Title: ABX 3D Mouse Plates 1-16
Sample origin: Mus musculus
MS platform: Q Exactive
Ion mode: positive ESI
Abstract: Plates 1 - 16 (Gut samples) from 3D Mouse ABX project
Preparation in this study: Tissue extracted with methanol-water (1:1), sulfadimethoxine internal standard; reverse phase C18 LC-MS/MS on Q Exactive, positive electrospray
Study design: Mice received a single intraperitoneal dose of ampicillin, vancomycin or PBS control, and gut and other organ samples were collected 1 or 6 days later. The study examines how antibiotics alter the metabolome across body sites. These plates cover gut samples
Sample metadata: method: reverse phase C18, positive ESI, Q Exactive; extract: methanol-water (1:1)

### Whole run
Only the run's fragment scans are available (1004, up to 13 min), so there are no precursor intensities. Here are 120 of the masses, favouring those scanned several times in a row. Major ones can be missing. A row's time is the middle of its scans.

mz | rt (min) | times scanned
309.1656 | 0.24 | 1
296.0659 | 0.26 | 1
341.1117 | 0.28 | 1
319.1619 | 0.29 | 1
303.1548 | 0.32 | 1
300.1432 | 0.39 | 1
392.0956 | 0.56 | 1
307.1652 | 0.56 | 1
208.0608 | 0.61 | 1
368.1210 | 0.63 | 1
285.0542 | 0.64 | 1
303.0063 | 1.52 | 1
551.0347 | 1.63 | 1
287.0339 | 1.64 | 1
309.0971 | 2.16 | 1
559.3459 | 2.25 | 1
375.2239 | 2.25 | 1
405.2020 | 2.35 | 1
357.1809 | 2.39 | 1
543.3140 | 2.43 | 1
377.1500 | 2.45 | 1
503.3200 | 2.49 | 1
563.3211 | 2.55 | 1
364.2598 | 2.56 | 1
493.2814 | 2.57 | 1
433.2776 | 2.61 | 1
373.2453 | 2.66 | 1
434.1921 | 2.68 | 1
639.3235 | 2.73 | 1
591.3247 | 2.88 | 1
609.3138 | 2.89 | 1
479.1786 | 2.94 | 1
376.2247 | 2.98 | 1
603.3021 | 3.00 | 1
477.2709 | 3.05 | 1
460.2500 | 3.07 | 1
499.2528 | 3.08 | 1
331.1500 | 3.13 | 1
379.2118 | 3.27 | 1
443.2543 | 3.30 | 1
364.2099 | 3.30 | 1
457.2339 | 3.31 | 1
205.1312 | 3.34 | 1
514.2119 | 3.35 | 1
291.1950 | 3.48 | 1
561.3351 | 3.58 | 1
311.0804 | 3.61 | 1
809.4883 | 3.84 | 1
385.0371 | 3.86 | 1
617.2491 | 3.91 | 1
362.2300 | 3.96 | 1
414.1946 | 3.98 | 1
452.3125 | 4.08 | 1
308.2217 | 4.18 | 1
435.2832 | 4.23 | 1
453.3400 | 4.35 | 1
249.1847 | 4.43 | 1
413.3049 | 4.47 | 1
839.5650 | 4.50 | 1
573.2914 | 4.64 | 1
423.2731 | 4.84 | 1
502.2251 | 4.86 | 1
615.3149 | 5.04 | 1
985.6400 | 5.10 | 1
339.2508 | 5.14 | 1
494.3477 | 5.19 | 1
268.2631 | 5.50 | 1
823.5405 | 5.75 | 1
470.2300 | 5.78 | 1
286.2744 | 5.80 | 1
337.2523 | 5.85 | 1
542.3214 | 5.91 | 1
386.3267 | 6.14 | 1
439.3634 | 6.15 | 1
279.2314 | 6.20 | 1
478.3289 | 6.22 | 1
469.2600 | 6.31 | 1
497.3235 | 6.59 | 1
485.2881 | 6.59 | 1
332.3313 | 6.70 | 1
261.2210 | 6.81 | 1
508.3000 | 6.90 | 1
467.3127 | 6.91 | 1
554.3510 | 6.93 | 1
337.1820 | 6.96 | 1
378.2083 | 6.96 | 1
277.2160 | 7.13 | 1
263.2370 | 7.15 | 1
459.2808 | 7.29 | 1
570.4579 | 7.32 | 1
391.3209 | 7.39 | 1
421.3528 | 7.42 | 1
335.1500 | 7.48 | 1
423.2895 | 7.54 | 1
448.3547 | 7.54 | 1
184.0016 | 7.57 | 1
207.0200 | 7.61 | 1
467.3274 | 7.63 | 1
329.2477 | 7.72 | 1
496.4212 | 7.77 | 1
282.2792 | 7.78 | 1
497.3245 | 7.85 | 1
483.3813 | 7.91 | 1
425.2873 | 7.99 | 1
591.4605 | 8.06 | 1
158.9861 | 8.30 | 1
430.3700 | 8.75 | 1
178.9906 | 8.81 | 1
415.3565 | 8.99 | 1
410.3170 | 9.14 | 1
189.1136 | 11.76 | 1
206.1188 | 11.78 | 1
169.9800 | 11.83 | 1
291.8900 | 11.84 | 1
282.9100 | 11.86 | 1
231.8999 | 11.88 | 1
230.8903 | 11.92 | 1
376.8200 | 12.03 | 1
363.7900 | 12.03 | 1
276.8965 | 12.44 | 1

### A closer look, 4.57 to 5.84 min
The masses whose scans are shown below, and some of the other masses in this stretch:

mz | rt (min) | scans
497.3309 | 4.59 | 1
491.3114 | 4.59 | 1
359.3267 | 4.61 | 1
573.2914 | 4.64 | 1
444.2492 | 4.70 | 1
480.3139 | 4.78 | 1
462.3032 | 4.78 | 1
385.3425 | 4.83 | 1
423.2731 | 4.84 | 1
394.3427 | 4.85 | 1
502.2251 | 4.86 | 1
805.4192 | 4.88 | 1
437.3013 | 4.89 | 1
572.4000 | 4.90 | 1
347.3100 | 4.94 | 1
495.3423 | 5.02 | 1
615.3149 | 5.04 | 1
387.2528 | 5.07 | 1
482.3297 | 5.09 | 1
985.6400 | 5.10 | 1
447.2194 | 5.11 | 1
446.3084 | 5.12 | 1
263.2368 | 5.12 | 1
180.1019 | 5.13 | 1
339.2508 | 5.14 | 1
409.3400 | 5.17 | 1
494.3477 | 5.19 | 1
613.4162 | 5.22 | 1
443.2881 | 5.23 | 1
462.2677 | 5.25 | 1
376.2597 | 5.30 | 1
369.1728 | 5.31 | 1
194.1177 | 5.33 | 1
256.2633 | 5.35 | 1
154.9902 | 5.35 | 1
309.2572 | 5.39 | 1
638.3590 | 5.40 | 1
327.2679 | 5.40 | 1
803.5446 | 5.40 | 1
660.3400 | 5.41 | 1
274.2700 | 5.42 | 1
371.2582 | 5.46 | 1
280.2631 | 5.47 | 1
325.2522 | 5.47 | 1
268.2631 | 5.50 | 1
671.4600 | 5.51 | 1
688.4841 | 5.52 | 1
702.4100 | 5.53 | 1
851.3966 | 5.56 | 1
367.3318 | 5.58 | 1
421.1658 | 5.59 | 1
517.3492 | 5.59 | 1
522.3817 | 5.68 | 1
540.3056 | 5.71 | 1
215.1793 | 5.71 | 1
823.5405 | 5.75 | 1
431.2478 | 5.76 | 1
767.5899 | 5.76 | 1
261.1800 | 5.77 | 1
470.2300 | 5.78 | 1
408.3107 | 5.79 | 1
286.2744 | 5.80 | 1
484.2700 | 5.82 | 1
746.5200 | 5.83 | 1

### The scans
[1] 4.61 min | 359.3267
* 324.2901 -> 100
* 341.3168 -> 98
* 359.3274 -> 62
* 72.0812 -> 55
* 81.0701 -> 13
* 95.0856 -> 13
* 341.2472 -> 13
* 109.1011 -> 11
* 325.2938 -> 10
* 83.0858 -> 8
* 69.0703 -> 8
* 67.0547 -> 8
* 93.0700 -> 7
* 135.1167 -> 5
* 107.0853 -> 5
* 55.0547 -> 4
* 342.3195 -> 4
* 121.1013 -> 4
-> Ion C20H43N2O3+, likely [M+H]+ of C20H42N2O3; structure open. (p = 0.99).
Peak assignments:
- 55.0547 = C4H7+
- 67.0547 = C5H7+
- 69.0703 = C5H9+
- 72.0812 = C4H10N+
- 81.0701 = C6H9+
- 83.0858 = C6H11+
- 93.0700 = C7H9+
- 95.0856 = C7H11+
- 107.0853 = C8H11+
- 109.1011 = C8H13+
- 121.1013 = C9H13+
- 135.1167 = C10H15+
- 324.2901 = C20H38NO2+ loss of H2O + NH3
- 341.3168 = C20H41N2O2+ loss of H2O
- 359.3274 = C20H43N2O3+ (precursor)
Ranked candidates for C20H42N2O3 [M+H]+:
- NCCCCNC(=O)CCCCCCCCC(O)CCCCCCO (in silico) 9%
- NCCCCNC(=O)CCCCCCCC(O)CCCCCCCO (in silico) 7%
- other 84%

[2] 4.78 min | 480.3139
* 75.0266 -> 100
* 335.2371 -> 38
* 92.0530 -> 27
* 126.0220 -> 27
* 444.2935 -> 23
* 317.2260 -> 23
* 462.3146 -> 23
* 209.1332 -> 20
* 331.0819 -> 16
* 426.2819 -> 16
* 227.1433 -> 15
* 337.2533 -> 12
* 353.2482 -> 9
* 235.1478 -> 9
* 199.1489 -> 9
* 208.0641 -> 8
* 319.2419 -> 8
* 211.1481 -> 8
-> Composition C27H46NO4S+; not identified further. (p = 0.96).
Peak assignments:
- 75.0266 = C3H7S+
- 92.0530 = C3H10NS+
- 126.0220 = C2H8NO3S+
- 199.1489 = C15H19+
- 208.0641 = C7H14NO4S+
- 209.1332 = C16H17+
- 211.1481 = C16H19+
- 227.1433 = C16H19O+
- 235.1478 = C18H19+
- 317.2260 = C24H29+
- 319.2419 = C24H31+
- 335.2371 = C24H31O+
- 337.2533 = C24H33O+
- 353.2482 = C24H33O2+
- 426.2819 = C27H40NOS+ loss of 3 H2O
- 444.2935 = C27H42NO2S+ loss of 2 H2O
Ranked candidates for C27H45NO4S [M+H]+:
- CSCCNC(=O)CCC(C)C1CCC2C3C(=O)CC4CC(O)CCC4(C)C3CC(O)C12C 33%
- CSCCNC(=O)CCC(C)C1CCC2C3C(=O)C(O)C4CC(O)CCC4(C)C3CCC12C (in silico) 11%
- other 56%

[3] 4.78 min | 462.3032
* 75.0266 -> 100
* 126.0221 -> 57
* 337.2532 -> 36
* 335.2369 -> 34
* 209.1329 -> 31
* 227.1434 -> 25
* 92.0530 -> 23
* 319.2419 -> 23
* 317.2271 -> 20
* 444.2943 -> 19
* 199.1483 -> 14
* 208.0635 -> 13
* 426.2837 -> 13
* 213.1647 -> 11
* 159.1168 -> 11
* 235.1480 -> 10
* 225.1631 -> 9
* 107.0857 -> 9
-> Ion formula probably C27H44NO3S+. Another ion of the same compound would help confirm this. (p = 0.79).
Peak assignments:
- 75.0266 = C3H7S+
- 92.0530 = C3H10NS+
- 107.0857 = C8H11+
- 126.0221 = C2H8NO3S+
- 159.1168 = C12H15+
- 199.1483 = C15H19+
- 209.1329 = C16H17+
- 213.1647 = C16H21+
- 225.1631 = C17H21+
- 227.1434 = C16H19O+
- 235.1480 = C18H19+
- 317.2271 = C24H29+
- 319.2419 = C24H31+
- 335.2369 = C24H31O+
- 337.2532 = C24H33O+
- 426.2837 = C27H40NOS+ loss of 2 H2O
- 444.2943 = C27H42NO2S+ loss of H2O

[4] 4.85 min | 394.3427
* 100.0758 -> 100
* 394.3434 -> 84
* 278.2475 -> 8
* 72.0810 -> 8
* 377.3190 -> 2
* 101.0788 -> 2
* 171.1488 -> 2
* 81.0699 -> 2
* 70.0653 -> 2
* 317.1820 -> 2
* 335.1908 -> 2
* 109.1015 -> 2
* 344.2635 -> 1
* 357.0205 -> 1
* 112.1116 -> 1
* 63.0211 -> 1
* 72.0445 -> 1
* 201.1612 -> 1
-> Ion C23H44N3O2+, likely [M+H]+ of C23H43N3O2; structure open. (p = 0.97).
Peak assignments:
- 72.0810 = C4H10N+
- 100.0758 = C5H10NO+
- 278.2475 = C18H32NO+
- 394.3434 = C23H44N3O2+ (precursor)
Ranked candidates for C23H43N3O2 [M+H]+:
- CCCCCC=CCC=CCCCC(=O)NCCCCNCCCNC(C)=O (in silico) 15%
- other 85%

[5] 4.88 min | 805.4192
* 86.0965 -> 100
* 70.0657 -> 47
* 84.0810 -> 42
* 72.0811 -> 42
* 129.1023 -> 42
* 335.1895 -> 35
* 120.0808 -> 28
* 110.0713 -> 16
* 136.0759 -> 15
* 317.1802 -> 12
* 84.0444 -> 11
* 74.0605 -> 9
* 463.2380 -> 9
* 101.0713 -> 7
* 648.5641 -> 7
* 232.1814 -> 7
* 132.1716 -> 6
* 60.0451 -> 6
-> Low-mass fragments fit 136.0759 C8H10NO+, 129.1023 C6H13N2O+, 120.0808 C8H10N+, 110.0713 C5H8N3+, 101.0713 C4H9N2O+, 86.0965 C5H12N+, 84.0810 C5H10N+, 84.0444 C4H6NO+, 74.0605 C3H8NO+, 72.0811 C4H10N+, 70.0657 C4H8N+, 60.0451 C2H6NO+. Possible markers: 136.0759 (tyrosine immonium), 120.0808 (phenylalanine immonium), 110.0713 (histidine immonium). No confident formula. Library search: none.

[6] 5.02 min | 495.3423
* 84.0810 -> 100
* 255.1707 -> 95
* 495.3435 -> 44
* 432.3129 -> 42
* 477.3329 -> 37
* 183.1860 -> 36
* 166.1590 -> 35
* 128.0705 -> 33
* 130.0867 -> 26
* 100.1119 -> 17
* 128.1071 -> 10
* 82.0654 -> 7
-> Composition C27H47N2O6+; not identified further. (p = 0.93). Class: Carboxylic acids and derivatives.
Peak assignments:
- 82.0654 = C5H8N+
- 84.0810 = C5H10N+
- 100.1119 = C6H14N+
- 128.0705 = C6H10NO2+
- 128.1071 = C7H14NO+
- 130.0867 = C6H12NO2+
- 166.1590 = C11H20N+
- 183.1860 = C11H23N2+
- 255.1707 = C13H23N2O3+
- 432.3129 = C26H42NO4+ loss of CH5NO2
- 477.3329 = C27H45N2O5+ loss of H2O
- 495.3435 = C27H47N2O6+ (precursor)

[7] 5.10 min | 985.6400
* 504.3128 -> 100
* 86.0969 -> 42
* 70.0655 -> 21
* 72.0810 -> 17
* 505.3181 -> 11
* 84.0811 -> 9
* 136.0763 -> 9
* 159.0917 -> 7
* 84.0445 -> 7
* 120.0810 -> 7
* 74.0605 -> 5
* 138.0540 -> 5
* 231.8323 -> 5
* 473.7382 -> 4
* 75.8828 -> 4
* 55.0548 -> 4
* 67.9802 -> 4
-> Ion formula probably C54H94N2NaO8S2+. Another ion of the same compound would help confirm this. (p = 0.70).
Peak assignments:
- 55.0548 = C4H7+
- 70.0655 = C4H8N+
- 72.0810 = C4H10N+
- 74.0605 = C3H8NO+
- 84.0445 = C4H6NO+
- 84.0811 = C5H10N+
- 86.0969 = C5H12N+
- 120.0810 = C8H10N+
- 136.0763 = C8H10NO+
- 159.0917 = C10H11N2+

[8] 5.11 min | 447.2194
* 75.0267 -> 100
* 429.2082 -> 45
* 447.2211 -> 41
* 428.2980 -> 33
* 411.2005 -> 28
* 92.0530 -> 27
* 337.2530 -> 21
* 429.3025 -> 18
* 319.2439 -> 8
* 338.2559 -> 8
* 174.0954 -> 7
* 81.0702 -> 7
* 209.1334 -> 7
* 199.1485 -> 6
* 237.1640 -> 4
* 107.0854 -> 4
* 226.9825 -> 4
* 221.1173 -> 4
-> Precursor loses H2O to 429.2082. Low-mass fragments fit 81.0702 C6H9+. No confident formula. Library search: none.

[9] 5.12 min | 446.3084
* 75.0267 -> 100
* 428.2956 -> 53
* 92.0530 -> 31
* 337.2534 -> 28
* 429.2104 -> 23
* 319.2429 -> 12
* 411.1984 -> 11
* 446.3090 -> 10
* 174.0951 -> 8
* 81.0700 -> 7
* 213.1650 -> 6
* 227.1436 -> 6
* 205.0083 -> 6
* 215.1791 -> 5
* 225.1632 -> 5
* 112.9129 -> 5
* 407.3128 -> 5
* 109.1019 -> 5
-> [M+H-2H2O]+ of C27H47NO4S; best candidate, uncertain: CSCCNC(=O)CCC(C)C1CCC2C3C(O)CC4CC(O)CCC4(C)C3CC(O)C12C. (p = 0.65).
Peak assignments:
- 75.0267 = C3H7S+
- 81.0700 = C6H9+
- 92.0530 = C3H10NS+
- 109.1019 = C8H13+
- 174.0951 = C8H16NOS+
- 213.1650 = C16H21+
- 215.1791 = C16H23+
- 225.1632 = C17H21+
- 227.1436 = C16H19O+
- 319.2429 = C24H31+
- 337.2534 = C24H33O+
- 446.3090 = C27H44NO2S+ (precursor)
Ranked candidates for C27H47NO4S [M+H-2H2O]+:
- CSCCNC(=O)CCC(C)C1CCC2C3C(O)CC4CC(O)CCC4(C)C3CC(O)C12C 65%
- other 35%

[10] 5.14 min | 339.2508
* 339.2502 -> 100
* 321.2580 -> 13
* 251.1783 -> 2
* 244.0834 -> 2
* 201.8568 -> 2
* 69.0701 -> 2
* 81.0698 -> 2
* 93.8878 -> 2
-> Ion formula probably C18H36NaO4+.

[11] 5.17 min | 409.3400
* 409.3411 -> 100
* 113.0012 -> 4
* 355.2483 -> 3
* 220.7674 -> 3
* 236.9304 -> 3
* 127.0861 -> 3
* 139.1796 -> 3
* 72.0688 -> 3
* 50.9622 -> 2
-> Composition C22H46N2NaO3+; not identified further. Another ion of the same compound would help confirm this.

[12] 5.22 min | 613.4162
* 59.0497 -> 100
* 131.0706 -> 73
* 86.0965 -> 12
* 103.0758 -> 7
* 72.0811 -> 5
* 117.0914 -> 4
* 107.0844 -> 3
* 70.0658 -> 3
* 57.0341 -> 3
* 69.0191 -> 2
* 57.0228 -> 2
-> Low-mass fragments fit 131.0706 C6H11O3+, 103.0758 C5H11O2+, 86.0965 C5H12N+, 59.0497 C3H7O+. Formula candidates: C31H57N4O8+ 0.10. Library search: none.

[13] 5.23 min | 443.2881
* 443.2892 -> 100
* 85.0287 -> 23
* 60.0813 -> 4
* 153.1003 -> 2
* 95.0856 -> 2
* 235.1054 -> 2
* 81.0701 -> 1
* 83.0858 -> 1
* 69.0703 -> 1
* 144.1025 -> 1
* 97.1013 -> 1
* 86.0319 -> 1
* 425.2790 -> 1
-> Ion formula probably C26H39N2O4+. This scan alone may not settle the call. (p = 0.83).
Peak assignments:
- 60.0813 = C3H10N+
- 81.0701 = C6H9+
- 83.0858 = C6H11+
- 85.0287 = C4H5O2+
- 95.0856 = C7H11+
- 443.2892 = C26H39N2O4+ (precursor)

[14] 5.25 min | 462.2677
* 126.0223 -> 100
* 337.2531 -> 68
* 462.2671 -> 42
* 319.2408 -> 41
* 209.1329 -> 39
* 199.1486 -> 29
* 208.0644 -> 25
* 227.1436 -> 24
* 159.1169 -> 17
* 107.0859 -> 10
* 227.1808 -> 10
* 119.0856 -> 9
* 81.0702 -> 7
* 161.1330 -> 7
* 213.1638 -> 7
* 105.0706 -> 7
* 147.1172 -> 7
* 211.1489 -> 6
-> Ion formula probably C26H40NO4S+. (p = 0.64).
Peak assignments:
- 81.0702 = C6H9+
- 105.0706 = C8H9+
- 107.0859 = C8H11+
- 119.0856 = C9H11+
- 126.0223 = C2H8NO3S+
- 147.1172 = C11H15+
- 159.1169 = C12H15+
- 161.1330 = C12H17+
- 199.1486 = C15H19+
- 208.0644 = C7H14NO4S+
- 209.1329 = C16H17+
- 211.1489 = C16H19+
- 213.1638 = C16H21+
- 227.1436 = C16H19O+
- 227.1808 = C17H23+
- 337.2531 = C24H33O+
- 462.2671 = C26H40NO4S+ (precursor)

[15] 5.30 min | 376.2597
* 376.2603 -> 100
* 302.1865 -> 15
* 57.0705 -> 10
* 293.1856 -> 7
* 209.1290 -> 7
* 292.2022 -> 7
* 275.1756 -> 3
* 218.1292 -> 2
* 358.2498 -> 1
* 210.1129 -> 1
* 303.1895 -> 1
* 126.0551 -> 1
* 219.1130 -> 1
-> [M+H]+ of C21H33N3O3, probably CC(C)(C)C(=O)Nc1cc(NC(=O)C(C)(C)C)cc(NC(=O)C(C)(C)C)c1. (p = 0.76).
Peak assignments:
- 57.0705 = C4H9+ (piece *C(C)(C)C)
- 126.0551 = C6H8NO2+
- 209.1290 = C11H17N2O2+
- 210.1129 = C11H16NO3+
- 218.1292 = C12H16N3O+
- 219.1130 = C12H15N2O2+
- 275.1756 = C16H23N2O2+ (piece *c1cc(NC(=O)C(C)(C)C)cc(NC(=O)C(C)(C)C)c1)
- 292.2022 = C16H26N3O2+ (piece *Nc1cc(NC(=O)C(C)(C)C)cc(NC(=O)C(C)(C)C)c1)
- 293.1856 = C16H25N2O3+ loss of C5H9N
- 302.1865 = C17H24N3O2+ loss of C4H10O
- 358.2498 = C21H32N3O2+ loss of H2O
- 376.2603 = C21H34N3O3+ (precursor)
Ranked candidates for C21H33N3O3 [M+H]+:
- CC(C)(C)C(=O)Nc1cc(NC(=O)C(C)(C)C)cc(NC(=O)C(C)(C)C)c1 76%
- other 24%

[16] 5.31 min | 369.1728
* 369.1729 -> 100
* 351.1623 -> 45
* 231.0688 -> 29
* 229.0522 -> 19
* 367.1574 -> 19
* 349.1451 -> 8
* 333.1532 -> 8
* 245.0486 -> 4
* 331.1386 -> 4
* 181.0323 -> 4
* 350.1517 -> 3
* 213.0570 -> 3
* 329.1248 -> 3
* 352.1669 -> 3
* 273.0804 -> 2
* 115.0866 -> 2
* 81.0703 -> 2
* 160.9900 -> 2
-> Reads as iron adduct ion (FeC18H33O4+). (p = 0.64)

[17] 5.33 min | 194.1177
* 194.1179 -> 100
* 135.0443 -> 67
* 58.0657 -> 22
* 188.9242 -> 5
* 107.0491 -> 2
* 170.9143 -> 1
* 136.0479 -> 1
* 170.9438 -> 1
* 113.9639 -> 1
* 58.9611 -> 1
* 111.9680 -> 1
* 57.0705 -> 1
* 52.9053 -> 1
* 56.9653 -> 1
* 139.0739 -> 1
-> [M]+ of C11H16NO2; best candidate, uncertain: (4-carboxyphenyl)methyl-trimethylazanium, C[N+](C)(C)Cc1ccc(C(=O)O)cc1. (p = 0.57).
Peak assignments:
- 58.0657 = C3H8N+
- 135.0443 = C8H7O2+ loss of C3H9N
- 194.1179 = C11H16NO2+ (precursor)
Ranked candidates for C11H16NO2 [M]+:
- (4-carboxyphenyl)methyl-trimethylazanium, C[N+](C)(C)Cc1ccc(C(=O)O)cc1 57%
- (3-carboxyphenyl)methyl-trimethylazanium, C[N+](C)(C)Cc1cccc(C(=O)O)c1 6%
- other 37%

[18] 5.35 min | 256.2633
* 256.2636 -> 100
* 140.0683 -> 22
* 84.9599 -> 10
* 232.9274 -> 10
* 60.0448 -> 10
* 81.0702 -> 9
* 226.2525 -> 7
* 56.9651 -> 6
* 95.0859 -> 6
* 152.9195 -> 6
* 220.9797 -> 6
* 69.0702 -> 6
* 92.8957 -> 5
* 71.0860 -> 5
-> Ion formula probably C16H34NO+.

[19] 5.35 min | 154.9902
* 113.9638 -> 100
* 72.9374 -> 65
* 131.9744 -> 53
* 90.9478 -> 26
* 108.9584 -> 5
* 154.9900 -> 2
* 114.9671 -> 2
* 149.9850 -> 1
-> Reads as inorganic or metal-containing ion. (p = 0.80)

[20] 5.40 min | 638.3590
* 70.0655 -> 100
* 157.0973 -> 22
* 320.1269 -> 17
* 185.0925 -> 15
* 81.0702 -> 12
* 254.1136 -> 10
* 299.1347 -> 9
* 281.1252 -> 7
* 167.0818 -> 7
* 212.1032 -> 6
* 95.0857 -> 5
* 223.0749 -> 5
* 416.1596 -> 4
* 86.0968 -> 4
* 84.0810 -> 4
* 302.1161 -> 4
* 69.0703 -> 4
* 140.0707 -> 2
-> Low-mass fragments fit 167.0818 C8H11N2O2+, 157.0973 C7H13N2O2+, 95.0857 C7H11+, 81.0702 C6H9+, 70.0655 C4H8N+. Possible markers: 70.0655 (proline immonium). No confident formula. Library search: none.

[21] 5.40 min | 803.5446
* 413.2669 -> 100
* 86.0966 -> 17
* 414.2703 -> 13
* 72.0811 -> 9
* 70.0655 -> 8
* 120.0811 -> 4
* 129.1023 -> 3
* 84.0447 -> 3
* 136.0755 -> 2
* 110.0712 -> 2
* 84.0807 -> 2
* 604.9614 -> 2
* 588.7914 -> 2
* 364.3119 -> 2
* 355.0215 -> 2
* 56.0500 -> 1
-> Low-mass fragments fit 86.0966 C5H12N+, 72.0811 C4H10N+, 70.0655 C4H8N+. Possible markers: 86.0966 (leucine or isoleucine immonium). No confident formula. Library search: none.

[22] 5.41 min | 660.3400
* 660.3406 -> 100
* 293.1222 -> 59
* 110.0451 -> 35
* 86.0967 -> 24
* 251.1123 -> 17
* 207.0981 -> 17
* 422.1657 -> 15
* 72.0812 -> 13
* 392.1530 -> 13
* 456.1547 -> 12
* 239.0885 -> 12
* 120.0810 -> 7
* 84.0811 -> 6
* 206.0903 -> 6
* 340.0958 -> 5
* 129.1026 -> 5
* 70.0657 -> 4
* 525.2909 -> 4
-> Low-mass fragments fit 129.1026 C6H13N2O+, 120.0810 C8H10N+, 86.0967 C5H12N+, 84.0811 C5H10N+, 72.0812 C4H10N+, 70.0657 C4H8N+. Possible markers: 86.0967 (leucine or isoleucine immonium). No confident formula. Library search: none.

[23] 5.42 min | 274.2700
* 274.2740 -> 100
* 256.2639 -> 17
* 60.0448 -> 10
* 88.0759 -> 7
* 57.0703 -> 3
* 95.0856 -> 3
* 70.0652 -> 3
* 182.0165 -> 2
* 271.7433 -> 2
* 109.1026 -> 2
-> Low-mass fragments fit 70.0652 C4H8N+, 60.0448 C2H6NO+, 57.0703 C4H9+. No confident formula. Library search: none.

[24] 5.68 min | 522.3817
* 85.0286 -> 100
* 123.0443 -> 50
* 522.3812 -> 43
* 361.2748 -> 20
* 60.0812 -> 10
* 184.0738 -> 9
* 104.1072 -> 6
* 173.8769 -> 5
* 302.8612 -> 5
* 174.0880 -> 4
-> Composition C30H52NO6+; not identified further. (p = 0.99). Class: Fatty Acyls.
Peak assignments:
- 60.0812 = C3H10N+
- 85.0286 = C4H5O2+
- 104.1072 = C5H14NO+
- 123.0443 = C7H7O2+
- 361.2748 = C23H37O3+
- 522.3812 = C30H52NO6+ (precursor)

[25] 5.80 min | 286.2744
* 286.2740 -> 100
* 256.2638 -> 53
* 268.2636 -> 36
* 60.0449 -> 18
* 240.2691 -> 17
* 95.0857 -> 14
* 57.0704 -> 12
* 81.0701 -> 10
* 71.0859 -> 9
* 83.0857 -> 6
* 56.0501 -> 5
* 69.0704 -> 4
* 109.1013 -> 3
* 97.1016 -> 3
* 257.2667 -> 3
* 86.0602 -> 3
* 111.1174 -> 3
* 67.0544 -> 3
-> Composition C17H36NO2+; not identified further. (p = 1.00). Class: Organooxygen compounds.
Peak assignments:
- 56.0501 = C3H6N+
- 57.0704 = C4H9+
- 60.0449 = C2H6NO+
- 67.0544 = C5H7+
- 69.0704 = C5H9+
- 71.0859 = C5H11+
- 81.0701 = C6H9+
- 83.0857 = C6H11+
- 86.0602 = C4H8NO+
- 95.0857 = C7H11+
- 97.1016 = C7H13+
- 109.1013 = C8H13+
- 111.1174 = C8H15+
- 240.2691 = C16H34N+ loss of CH2O2
- 256.2638 = C16H34NO+ loss of CH2O
- 268.2636 = C17H34NO+ loss of H2O
- 286.2740 = C17H36NO2+ (precursor)

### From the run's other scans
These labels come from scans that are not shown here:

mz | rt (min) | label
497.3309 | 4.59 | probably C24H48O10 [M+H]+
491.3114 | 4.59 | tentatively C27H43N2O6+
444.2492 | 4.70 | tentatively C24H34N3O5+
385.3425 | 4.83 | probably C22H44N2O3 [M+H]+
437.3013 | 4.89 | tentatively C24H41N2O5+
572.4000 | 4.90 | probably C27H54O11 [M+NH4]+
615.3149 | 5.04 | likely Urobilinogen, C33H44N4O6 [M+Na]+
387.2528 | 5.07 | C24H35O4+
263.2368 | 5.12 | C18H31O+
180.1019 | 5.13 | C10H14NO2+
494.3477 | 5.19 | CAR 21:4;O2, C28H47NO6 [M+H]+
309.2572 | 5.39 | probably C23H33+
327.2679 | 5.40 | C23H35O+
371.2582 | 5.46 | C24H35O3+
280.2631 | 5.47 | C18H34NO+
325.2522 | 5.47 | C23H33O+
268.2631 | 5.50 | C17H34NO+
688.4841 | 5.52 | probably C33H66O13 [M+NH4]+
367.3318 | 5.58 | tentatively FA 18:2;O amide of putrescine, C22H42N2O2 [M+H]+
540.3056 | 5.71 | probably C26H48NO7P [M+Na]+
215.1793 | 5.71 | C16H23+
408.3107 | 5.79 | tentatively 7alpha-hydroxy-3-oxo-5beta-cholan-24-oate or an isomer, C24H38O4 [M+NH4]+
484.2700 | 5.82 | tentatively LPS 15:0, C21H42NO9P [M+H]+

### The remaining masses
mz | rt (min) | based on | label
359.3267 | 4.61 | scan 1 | probably C20H42N2O3 [M+H]+
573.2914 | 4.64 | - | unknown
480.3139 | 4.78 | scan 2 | C27H46NO4S+
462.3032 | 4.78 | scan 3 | tentatively C27H44NO3S+
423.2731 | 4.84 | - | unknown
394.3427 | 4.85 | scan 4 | probably C23H43N3O2 [M+H]+
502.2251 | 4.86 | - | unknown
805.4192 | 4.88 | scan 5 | unknown
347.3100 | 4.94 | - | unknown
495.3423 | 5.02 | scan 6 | C27H47N2O6+
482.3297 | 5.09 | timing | probably [M+H]+ of the molecule that gives 446.3084 (C27H47NO4S)
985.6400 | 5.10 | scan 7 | tentatively C54H94N2NaO8S2+
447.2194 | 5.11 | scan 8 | unknown
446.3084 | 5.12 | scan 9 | tentatively CSCCNC(=O)CCC(C)C1CCC2C3C(O)CC4CC(O)CCC4(C)C3CC(O)C12C, C27H47NO4S [M+H-2H2O]+
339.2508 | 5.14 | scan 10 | tentatively C18H36NaO4+
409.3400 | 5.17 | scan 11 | probably C22H46N2NaO3+
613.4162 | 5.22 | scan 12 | unknown
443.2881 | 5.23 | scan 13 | tentatively C26H39N2O4+
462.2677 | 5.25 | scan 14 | tentatively C26H40NO4S+
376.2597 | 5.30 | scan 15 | likely CC(C)(C)C(=O)Nc1cc(NC(=O)C(C)(C)C)cc(NC(=O)C(C)(C)C)c1, C21H33N3O3 [M+H]+, usually a lab contaminant
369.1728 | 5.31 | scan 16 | probably an iron adduct ion
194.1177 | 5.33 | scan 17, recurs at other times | tentatively (4-carboxyphenyl)methyl-trimethylazanium, C11H16NO2 [M]+, usually a lab contaminant (perhaps background, or a peak's tail)
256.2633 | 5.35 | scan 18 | tentatively C16H34NO+
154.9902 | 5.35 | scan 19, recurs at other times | probably an inorganic or metal-containing ion (perhaps background, or a peak's tail)
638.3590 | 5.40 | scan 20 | unknown
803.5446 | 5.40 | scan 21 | unknown
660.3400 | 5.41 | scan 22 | unknown
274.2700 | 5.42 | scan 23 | unknown
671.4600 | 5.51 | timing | probably [M+H]+ of the molecule that gives 688.4841 (C33H66O13)
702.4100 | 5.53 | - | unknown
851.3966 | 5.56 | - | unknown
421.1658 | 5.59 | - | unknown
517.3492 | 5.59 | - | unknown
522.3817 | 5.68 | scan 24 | C30H52NO6+
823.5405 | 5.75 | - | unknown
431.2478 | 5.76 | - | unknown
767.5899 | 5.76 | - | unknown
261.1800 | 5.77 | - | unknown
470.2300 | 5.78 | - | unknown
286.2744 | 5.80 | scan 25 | C17H36NO2+
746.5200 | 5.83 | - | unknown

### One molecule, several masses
- At 5.12 min, 2 masses probably come from one molecule, tentatively CSCCNC(=O)CCC(C)C1CCC2C3C(O)CC4CC(O)CCC4(C)C3CC(O)C12C (C27H47NO4S): 446.3084 [M+H-2H2O]+ and 482.3297 [M+H]+.
- At 5.52 min, 2 masses probably come from one molecule, C33H66O13: 688.4841 [M+NH4]+ and 671.4600 [M+H]+.